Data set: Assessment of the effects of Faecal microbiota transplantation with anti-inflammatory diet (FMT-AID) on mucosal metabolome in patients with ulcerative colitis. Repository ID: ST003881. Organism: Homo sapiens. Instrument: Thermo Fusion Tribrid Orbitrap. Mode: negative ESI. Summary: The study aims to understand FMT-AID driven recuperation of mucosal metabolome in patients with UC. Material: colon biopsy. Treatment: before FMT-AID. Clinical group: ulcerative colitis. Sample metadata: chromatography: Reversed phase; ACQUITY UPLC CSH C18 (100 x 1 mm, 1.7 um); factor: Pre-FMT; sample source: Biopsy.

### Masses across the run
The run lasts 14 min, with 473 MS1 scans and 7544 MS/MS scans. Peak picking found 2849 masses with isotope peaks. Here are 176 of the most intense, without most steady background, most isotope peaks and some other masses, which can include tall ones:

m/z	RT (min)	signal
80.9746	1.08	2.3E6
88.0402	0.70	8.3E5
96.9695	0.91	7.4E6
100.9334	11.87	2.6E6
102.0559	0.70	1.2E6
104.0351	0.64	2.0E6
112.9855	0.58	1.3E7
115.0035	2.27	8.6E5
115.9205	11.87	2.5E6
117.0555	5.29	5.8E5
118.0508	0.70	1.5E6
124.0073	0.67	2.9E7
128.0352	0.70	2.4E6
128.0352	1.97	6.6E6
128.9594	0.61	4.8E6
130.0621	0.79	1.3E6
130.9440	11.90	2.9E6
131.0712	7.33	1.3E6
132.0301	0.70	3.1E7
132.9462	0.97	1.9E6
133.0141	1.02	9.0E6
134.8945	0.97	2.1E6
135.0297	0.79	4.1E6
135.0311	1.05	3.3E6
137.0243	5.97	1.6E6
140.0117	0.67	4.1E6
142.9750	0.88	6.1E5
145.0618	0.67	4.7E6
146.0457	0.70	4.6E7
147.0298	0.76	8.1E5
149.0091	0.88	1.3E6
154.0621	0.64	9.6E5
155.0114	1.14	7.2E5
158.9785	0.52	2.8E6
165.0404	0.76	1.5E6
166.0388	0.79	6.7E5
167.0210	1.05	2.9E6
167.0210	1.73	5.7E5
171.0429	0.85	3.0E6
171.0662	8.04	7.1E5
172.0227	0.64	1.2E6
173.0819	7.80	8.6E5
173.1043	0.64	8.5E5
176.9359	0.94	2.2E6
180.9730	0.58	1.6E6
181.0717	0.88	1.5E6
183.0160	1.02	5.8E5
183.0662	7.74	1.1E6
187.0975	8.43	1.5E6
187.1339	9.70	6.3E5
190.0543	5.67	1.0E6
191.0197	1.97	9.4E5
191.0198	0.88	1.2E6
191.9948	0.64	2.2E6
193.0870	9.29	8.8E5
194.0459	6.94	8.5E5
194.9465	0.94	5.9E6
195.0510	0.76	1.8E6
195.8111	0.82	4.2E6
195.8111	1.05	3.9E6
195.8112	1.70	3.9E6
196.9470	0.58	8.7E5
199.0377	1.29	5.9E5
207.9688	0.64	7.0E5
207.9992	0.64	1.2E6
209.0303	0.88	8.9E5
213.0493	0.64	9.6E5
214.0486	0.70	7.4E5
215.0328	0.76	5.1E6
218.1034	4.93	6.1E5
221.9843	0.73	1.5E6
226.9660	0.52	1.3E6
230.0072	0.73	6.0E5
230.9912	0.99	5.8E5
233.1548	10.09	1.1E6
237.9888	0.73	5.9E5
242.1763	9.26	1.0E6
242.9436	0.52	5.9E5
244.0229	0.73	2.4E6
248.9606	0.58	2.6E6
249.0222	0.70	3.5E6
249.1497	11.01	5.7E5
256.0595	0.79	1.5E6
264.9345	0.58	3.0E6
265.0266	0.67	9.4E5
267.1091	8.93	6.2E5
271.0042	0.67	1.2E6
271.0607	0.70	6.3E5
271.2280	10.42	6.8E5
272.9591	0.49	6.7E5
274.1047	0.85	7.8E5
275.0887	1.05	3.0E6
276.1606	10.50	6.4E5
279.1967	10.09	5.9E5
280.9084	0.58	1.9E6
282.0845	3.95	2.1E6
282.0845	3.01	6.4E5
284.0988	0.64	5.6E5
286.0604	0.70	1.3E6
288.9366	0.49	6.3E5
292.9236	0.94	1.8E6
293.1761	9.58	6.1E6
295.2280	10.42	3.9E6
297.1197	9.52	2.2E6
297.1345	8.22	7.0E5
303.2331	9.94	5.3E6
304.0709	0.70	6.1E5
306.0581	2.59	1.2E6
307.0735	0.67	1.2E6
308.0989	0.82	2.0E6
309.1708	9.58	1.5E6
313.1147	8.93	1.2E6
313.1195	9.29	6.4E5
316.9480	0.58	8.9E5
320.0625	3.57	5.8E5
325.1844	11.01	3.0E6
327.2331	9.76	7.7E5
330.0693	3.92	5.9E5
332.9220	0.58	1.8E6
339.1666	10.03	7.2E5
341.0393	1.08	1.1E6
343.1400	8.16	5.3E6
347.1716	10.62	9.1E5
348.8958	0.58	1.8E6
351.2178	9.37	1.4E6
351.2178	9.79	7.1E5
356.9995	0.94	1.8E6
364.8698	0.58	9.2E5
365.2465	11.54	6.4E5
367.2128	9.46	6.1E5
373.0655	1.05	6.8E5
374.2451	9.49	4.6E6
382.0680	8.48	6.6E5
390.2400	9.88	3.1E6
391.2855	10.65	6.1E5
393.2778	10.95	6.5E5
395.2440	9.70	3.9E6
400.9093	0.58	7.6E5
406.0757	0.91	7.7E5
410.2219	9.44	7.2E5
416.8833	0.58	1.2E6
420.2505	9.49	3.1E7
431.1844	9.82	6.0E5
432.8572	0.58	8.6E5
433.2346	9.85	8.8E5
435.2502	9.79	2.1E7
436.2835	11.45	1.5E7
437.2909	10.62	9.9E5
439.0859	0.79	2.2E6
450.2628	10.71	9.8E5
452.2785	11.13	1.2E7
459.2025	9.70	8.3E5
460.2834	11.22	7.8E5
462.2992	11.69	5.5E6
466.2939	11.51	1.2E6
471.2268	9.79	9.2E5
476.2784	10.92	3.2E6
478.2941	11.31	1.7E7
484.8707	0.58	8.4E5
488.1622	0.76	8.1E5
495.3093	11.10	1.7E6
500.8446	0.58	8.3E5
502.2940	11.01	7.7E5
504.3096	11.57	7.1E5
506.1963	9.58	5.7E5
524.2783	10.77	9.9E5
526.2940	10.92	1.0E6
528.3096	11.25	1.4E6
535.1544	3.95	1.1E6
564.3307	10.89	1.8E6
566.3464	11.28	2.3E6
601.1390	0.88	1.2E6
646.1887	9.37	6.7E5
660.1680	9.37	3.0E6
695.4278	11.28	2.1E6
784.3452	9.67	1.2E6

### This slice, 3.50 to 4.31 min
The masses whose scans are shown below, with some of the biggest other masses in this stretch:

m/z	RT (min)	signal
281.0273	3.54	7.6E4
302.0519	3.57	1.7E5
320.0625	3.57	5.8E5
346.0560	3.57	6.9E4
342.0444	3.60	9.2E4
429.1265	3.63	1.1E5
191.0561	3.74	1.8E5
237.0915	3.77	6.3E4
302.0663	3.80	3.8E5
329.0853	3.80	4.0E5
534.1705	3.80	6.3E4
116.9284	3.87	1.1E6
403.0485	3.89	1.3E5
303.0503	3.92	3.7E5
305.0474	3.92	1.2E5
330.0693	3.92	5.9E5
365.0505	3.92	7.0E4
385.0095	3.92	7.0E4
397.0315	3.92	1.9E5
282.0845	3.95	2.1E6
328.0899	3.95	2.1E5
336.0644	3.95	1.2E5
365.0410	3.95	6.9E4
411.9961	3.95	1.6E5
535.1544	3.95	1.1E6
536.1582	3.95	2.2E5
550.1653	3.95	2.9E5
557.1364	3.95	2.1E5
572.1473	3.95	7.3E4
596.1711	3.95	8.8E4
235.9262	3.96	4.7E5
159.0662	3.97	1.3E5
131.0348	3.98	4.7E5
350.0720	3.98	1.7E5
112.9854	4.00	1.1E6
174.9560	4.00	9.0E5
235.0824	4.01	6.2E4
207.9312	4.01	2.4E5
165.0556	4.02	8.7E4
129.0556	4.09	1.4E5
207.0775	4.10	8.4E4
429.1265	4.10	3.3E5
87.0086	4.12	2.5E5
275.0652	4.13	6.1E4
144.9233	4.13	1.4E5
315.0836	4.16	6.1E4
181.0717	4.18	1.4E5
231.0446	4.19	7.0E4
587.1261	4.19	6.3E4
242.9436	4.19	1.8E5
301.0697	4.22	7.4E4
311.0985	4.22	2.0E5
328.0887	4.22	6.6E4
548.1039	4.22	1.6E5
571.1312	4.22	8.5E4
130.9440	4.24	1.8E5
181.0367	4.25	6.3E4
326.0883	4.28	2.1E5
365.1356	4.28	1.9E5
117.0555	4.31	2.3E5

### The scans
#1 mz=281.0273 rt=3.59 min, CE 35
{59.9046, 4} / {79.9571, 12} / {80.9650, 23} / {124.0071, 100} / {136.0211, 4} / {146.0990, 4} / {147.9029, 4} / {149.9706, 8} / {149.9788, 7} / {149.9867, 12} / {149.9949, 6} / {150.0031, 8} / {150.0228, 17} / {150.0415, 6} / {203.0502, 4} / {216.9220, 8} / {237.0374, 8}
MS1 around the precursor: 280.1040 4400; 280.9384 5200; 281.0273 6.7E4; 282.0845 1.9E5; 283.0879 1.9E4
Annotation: Ion C8H13N2O5S2-, likely [M-H]- of C8H14N2O5S2; structure open. Class: Carboxylic acids and derivatives.
Annotated peaks: 80.9650 HO3S- | 124.0071 C2H6NO3S- | 149.9867 C3H4NO4S- | 150.0228 C4H8NO3S- | 203.0502 C7H11N2O3S- loss of CH2O2S | 237.0374 C7H13N2O3S2- loss of CO2

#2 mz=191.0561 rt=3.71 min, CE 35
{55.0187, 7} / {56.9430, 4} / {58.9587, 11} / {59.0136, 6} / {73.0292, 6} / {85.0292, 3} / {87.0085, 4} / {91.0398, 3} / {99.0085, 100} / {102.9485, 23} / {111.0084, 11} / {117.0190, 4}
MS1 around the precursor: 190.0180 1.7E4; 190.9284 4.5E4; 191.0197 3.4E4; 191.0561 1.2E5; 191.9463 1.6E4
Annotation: Composition C7H11O6-; not identified further.
Annotated peaks: 55.0187 C3H3O- | 59.0136 C2H3O2- | 73.0292 C3H5O2- | 87.0085 C3H3O3- | 99.0085 C4H3O3- loss of C3H8O3 | 111.0084 C5H3O3- | 117.0190 C4H5O4- loss of C3H6O2

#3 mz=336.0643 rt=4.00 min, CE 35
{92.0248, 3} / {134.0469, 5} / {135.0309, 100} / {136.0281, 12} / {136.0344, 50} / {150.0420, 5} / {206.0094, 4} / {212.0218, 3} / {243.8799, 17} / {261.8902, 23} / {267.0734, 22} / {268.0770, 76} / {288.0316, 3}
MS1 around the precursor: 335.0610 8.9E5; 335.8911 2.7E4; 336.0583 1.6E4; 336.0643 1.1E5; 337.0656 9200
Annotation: No confident formula. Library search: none.

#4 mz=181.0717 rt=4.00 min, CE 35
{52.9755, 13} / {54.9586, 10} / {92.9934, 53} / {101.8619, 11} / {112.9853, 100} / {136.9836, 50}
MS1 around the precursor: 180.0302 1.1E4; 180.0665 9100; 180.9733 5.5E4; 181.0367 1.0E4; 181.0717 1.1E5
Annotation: Ion formula probably C6H13O6-. Much of the strong signal is not assigned to this ion.

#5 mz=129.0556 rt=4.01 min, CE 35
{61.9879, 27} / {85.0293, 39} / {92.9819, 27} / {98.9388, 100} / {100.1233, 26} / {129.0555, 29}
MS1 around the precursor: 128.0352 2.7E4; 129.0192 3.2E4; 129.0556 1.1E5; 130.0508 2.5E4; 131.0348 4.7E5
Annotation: Ion formula probably C6H9O3-. Much of the strong signal is not assigned to this ion.

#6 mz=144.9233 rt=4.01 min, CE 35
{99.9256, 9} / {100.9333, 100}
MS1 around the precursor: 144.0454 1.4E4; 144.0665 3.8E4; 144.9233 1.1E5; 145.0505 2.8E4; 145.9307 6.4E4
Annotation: Likely inorganic or metal-containing ion.

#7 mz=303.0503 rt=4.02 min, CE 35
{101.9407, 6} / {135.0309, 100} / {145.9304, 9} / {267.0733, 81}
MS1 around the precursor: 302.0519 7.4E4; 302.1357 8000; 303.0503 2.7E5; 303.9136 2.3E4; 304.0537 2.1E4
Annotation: Likely Inosine, O=c1nc[nH]c2c1ncn2C1OC(CO)C(O)C1O (C10H12N4O5, [M+Cl]-).
Annotated peaks: 135.0309 C5H3N4O- from *n1cnc2c(=O)nc[nH]c21 | 267.0733 C10H11N4O5- loss of HCl
Chance of each structure for C10H12N4O5 [M+Cl]-: Inosine, O=c1nc[nH]c2c1ncn2C1OC(CO)C(O)C1O: 0.71 | Allopurinol riboside, OCC1OC(n2ncc3c(O)ncnc32)C(O)C1O: 0.12 | not listed: 0.17

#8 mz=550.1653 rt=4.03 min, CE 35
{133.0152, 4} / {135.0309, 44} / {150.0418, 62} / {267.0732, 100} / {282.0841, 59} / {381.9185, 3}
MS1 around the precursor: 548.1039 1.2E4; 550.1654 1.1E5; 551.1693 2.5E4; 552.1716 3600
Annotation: No confident formula. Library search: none.

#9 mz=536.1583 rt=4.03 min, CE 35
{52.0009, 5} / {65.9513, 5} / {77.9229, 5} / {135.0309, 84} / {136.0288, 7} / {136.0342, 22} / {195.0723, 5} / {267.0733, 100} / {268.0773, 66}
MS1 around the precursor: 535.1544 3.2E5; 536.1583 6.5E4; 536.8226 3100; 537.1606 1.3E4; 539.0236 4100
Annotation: Composition C20H23N8O10-; not identified further. What was isolated is the M+1 isotope of that ion.

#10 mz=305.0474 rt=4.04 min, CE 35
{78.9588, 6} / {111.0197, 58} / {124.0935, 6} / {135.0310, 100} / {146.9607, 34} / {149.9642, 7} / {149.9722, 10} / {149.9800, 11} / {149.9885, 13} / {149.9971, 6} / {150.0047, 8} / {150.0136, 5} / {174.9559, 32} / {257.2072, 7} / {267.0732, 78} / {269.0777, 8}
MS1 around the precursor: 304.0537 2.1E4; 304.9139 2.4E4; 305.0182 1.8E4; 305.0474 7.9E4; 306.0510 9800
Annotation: Likely Inosine, O=c1nc[nH]c2c1ncn2C1OC(CO)C(O)C1O (C10H12N4O5, [M+Cl]-). What was isolated is the M+2 isotope of that ion.

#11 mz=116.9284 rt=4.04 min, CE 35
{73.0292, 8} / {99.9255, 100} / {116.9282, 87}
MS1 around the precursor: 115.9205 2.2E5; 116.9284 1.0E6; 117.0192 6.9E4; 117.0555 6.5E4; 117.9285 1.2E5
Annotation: Likely inorganic or metal-containing ion.

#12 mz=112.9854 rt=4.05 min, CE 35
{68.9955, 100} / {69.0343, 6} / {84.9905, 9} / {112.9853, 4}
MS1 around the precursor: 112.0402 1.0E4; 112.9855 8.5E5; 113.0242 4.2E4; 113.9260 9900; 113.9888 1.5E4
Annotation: Likely Trifluoroacetic acid, O=C(O)C(F)(F)F (C2HF3O2, [M-H]-).
Annotated peaks: 68.9955 CF3- loss of CO2 | 84.9905 CF3O- loss of CO | 112.9853 C2F3O2- (precursor)
Chance of each structure for C2HF3O2 [M-H]-: Trifluoroacetic acid, O=C(O)C(F)(F)F: 0.81 | not listed: 0.19

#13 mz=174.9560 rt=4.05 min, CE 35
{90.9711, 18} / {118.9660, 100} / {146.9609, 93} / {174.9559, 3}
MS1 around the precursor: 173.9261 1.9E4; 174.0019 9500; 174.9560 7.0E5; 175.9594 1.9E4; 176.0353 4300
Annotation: Reads as calcium adduct ion (CaC3H3O6-).

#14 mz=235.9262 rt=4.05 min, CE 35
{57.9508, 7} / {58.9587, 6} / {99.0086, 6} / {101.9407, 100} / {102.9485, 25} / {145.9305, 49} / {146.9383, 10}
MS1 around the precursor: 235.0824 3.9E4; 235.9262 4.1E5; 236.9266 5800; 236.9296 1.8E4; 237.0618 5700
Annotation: Likely inorganic or metal-containing ion.

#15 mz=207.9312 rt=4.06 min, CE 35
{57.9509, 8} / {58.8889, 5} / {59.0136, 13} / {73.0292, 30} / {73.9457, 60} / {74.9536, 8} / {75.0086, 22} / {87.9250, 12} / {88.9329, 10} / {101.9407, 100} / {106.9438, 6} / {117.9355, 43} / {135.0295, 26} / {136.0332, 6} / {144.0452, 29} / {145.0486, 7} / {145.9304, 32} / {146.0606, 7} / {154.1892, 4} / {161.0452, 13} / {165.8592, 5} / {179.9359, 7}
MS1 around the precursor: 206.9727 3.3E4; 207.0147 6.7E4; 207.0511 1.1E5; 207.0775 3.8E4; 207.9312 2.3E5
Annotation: Likely inorganic or metal-containing ion.

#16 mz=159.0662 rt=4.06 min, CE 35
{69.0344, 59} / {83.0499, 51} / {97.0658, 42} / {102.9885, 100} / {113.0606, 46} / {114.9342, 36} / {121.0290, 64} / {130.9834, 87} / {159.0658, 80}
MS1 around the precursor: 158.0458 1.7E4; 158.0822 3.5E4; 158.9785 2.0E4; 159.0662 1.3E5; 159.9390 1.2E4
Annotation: Ion formula probably C7H11O4-.

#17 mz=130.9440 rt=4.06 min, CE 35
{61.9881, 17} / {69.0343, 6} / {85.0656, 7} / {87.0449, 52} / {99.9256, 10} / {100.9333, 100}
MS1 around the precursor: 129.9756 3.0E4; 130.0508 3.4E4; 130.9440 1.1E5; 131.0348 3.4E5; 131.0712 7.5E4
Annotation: Likely inorganic or metal-containing ion. The spectrum may be mixed.

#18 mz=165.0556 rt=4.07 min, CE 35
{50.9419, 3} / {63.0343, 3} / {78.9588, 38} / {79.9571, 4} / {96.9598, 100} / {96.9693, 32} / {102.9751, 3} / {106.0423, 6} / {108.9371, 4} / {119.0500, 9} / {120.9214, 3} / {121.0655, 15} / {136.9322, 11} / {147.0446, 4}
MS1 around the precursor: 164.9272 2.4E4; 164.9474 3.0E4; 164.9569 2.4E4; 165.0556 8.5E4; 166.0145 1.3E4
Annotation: Composition C9H9O3-; not identified further. Much of the strong signal is not assigned to this ion. The spectrum may be mixed.

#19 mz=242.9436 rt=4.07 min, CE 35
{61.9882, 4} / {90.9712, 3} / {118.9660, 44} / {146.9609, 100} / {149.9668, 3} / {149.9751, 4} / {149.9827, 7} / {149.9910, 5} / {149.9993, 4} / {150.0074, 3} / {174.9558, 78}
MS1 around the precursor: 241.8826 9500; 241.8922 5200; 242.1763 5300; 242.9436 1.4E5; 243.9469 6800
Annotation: Likely inorganic or metal-containing ion. This scan alone may not settle the call.

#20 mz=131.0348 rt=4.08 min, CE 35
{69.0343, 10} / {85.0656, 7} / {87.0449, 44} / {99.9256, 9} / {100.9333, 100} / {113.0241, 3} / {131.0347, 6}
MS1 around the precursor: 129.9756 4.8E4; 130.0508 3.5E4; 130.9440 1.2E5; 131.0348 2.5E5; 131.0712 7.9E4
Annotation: [M-H]- of C5H8O4; best candidate, uncertain: Glutaric acid, O=C(O)CCCC(=O)O. Much of the strong signal is not assigned to this ion.

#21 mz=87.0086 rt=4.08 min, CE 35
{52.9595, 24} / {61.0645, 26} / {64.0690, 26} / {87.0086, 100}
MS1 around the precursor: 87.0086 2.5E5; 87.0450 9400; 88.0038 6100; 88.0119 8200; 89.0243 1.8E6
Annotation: Composition C3H3O3-; not identified further. May be an in-source fragment.

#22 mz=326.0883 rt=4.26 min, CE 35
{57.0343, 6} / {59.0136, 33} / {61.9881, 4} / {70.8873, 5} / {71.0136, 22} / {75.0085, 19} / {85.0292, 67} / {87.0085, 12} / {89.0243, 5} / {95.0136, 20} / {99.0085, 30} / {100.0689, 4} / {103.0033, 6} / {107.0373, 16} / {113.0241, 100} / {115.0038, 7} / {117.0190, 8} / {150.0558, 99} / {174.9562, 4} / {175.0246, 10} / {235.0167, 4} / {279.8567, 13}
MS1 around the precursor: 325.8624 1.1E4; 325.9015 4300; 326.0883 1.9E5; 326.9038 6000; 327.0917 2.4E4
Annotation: Putatively Acetaminophen glucuronide (C14H17NO8, [M-H]-): CC(=O)Nc1ccc(OC2OC(C(=O)O)C(O)C(O)C2O)cc1 A positional isomer or stereoisomer could give the same spectrum.
Annotated peaks: 57.0343 C3H5O- | 59.0136 C2H3O2- | 71.0136 C3H3O2- | 75.0085 C2H3O3- | 85.0292 C4H5O2- | 87.0085 C3H3O3- | 89.0243 C3H5O3- | 95.0136 C5H3O2- | 99.0085 C4H3O3- | 103.0033 C3H3O4- | 107.0373 C6H5NO-• | 113.0241 C5H5O3- | 115.0038 C4H3O4- | 117.0190 C4H5O4- | 150.0558 C8H8NO2- | 175.0246 C6H7O6-

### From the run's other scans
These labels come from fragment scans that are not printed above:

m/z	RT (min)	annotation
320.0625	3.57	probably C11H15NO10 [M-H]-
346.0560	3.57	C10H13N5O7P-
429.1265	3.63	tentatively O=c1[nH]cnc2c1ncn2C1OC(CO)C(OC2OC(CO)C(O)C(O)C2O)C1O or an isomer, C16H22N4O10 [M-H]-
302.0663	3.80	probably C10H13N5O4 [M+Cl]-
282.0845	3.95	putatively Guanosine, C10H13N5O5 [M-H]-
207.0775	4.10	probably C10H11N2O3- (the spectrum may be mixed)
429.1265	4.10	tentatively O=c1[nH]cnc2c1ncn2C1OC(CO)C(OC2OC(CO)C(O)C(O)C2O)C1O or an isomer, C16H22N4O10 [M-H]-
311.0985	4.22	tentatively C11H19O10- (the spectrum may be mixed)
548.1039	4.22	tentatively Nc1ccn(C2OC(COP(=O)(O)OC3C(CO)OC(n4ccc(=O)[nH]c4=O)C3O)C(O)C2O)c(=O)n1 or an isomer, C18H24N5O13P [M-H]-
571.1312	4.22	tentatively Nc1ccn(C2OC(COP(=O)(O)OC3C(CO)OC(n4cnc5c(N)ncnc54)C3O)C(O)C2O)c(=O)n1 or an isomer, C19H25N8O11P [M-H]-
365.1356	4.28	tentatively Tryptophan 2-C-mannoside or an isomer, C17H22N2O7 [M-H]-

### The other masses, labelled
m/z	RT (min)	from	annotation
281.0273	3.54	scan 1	probably C8H14N2O5S2 [M-H]-
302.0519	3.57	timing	probably [M-H-H2O]- of the molecule that gives 320.0625 (C11H15NO10)
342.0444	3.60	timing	probably [M+Na-2H]- of the molecule that gives 320.0625 (C11H15NO10)
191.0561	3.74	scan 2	C7H11O6-
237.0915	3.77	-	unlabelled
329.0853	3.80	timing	probably [M+NO3]- of the molecule that gives 302.0663 (C10H13N5O4)
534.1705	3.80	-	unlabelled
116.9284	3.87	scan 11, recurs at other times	probably an inorganic or metal-containing ion (perhaps background, or a peak's tail)
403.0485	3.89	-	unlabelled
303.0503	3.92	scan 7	likely Inosine, C10H12N4O5 [M+Cl]-
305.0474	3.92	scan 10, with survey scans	probably an isotope peak of 303.0503
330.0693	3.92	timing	probably [M+NO3]- of the molecule that gives 303.0503 (likely Inosine)
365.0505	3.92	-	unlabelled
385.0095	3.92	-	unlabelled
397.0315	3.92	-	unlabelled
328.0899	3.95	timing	probably [M+HCOO]- of the molecule that gives 282.0845 (putatively Guanosine)
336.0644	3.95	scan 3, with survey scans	probably an isotope peak of 335.0611
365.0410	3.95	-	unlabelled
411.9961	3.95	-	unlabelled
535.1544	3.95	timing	probably [2M-H]- of the molecule that gives 303.0503 (likely Inosine)
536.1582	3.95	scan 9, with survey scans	probably an isotope peak of 535.1544
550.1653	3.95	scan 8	unlabelled
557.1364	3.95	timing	probably [2M+Na-2H]- of the molecule that gives 303.0503 (likely Inosine)
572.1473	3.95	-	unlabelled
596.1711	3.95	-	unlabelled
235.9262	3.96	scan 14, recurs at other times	probably an inorganic or metal-containing ion (perhaps background, or a peak's tail)
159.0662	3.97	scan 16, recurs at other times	tentatively C7H11O4- (perhaps background, or a peak's tail)
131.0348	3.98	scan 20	tentatively Glutaric acid, C5H8O4 [M-H]- (the spectrum may be mixed)
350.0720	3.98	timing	probably [M-H+HCOONa]- of the molecule that gives 282.0845 (putatively Guanosine)
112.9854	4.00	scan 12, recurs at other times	likely Trifluoroacetic acid, C2HF3O2 [M-H]-, usually a lab contaminant (perhaps background, or a peak's tail)
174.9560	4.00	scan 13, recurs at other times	probably a calcium adduct ion (perhaps background, or a peak's tail)
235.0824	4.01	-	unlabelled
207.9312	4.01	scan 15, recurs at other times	probably an inorganic or metal-containing ion (perhaps background, or a peak's tail)
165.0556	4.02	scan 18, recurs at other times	probably C9H9O3- (the spectrum may be mixed) (perhaps background, or a peak's tail)
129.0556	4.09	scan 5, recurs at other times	tentatively C6H9O3- (the spectrum may be mixed) (perhaps background, or a peak's tail)
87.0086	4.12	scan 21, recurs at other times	probably C3H3O3- (perhaps background, or a peak's tail)
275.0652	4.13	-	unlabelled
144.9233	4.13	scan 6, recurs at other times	probably an inorganic or metal-containing ion (perhaps background, or a peak's tail)
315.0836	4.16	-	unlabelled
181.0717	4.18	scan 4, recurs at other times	tentatively C6H13O6- (the spectrum may be mixed) (perhaps background, or a peak's tail)
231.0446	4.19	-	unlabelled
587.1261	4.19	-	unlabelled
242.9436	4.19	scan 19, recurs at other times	probably an inorganic or metal-containing ion (perhaps background, or a peak's tail)
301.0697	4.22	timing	probably [M+Cl]- of the molecule that gives 311.0985 (tentatively C10H18O8)
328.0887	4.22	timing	probably [M+NO3]- of the molecule that gives 311.0985 (tentatively C10H18O8)
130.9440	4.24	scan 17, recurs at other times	probably an inorganic or metal-containing ion (perhaps background, or a peak's tail)
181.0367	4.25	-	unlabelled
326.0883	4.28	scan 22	putatively Acetaminophen glucuronide or an isomer, C14H17NO8 [M-H]-
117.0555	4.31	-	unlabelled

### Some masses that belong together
- At 3.57 min, 3 masses probably come from one molecule, C11H15NO10: 320.0625 [M-H]-, 342.0444 [M+Na-2H]- and 302.0519 [M-H-H2O]-.
- At 3.80 min, 2 masses probably come from one molecule, C10H13N5O4: 302.0663 [M+Cl]- and 329.0853 [M+NO3]-.
- At 3.92 min, 4 masses probably come from one molecule, likely Inosine (C10H12N4O5): 303.0503 [M+Cl]-, 330.0693 [M+NO3]-, 535.1544 [2M-H]- and 557.1364 [2M+Na-2H]-.
- At 3.95 min, 3 masses probably come from one molecule, putatively Guanosine (C10H13N5O5): 282.0845 [M-H]-, 328.0899 [M+HCOO]- and 350.0720 [M-H+HCOONa]-.
- At 4.22 min, 3 masses probably come from one molecule, C10H18O8: 311.0985 [M+HCOO]-, 301.0697 [M+Cl]- and 328.0887 [M+NO3]-.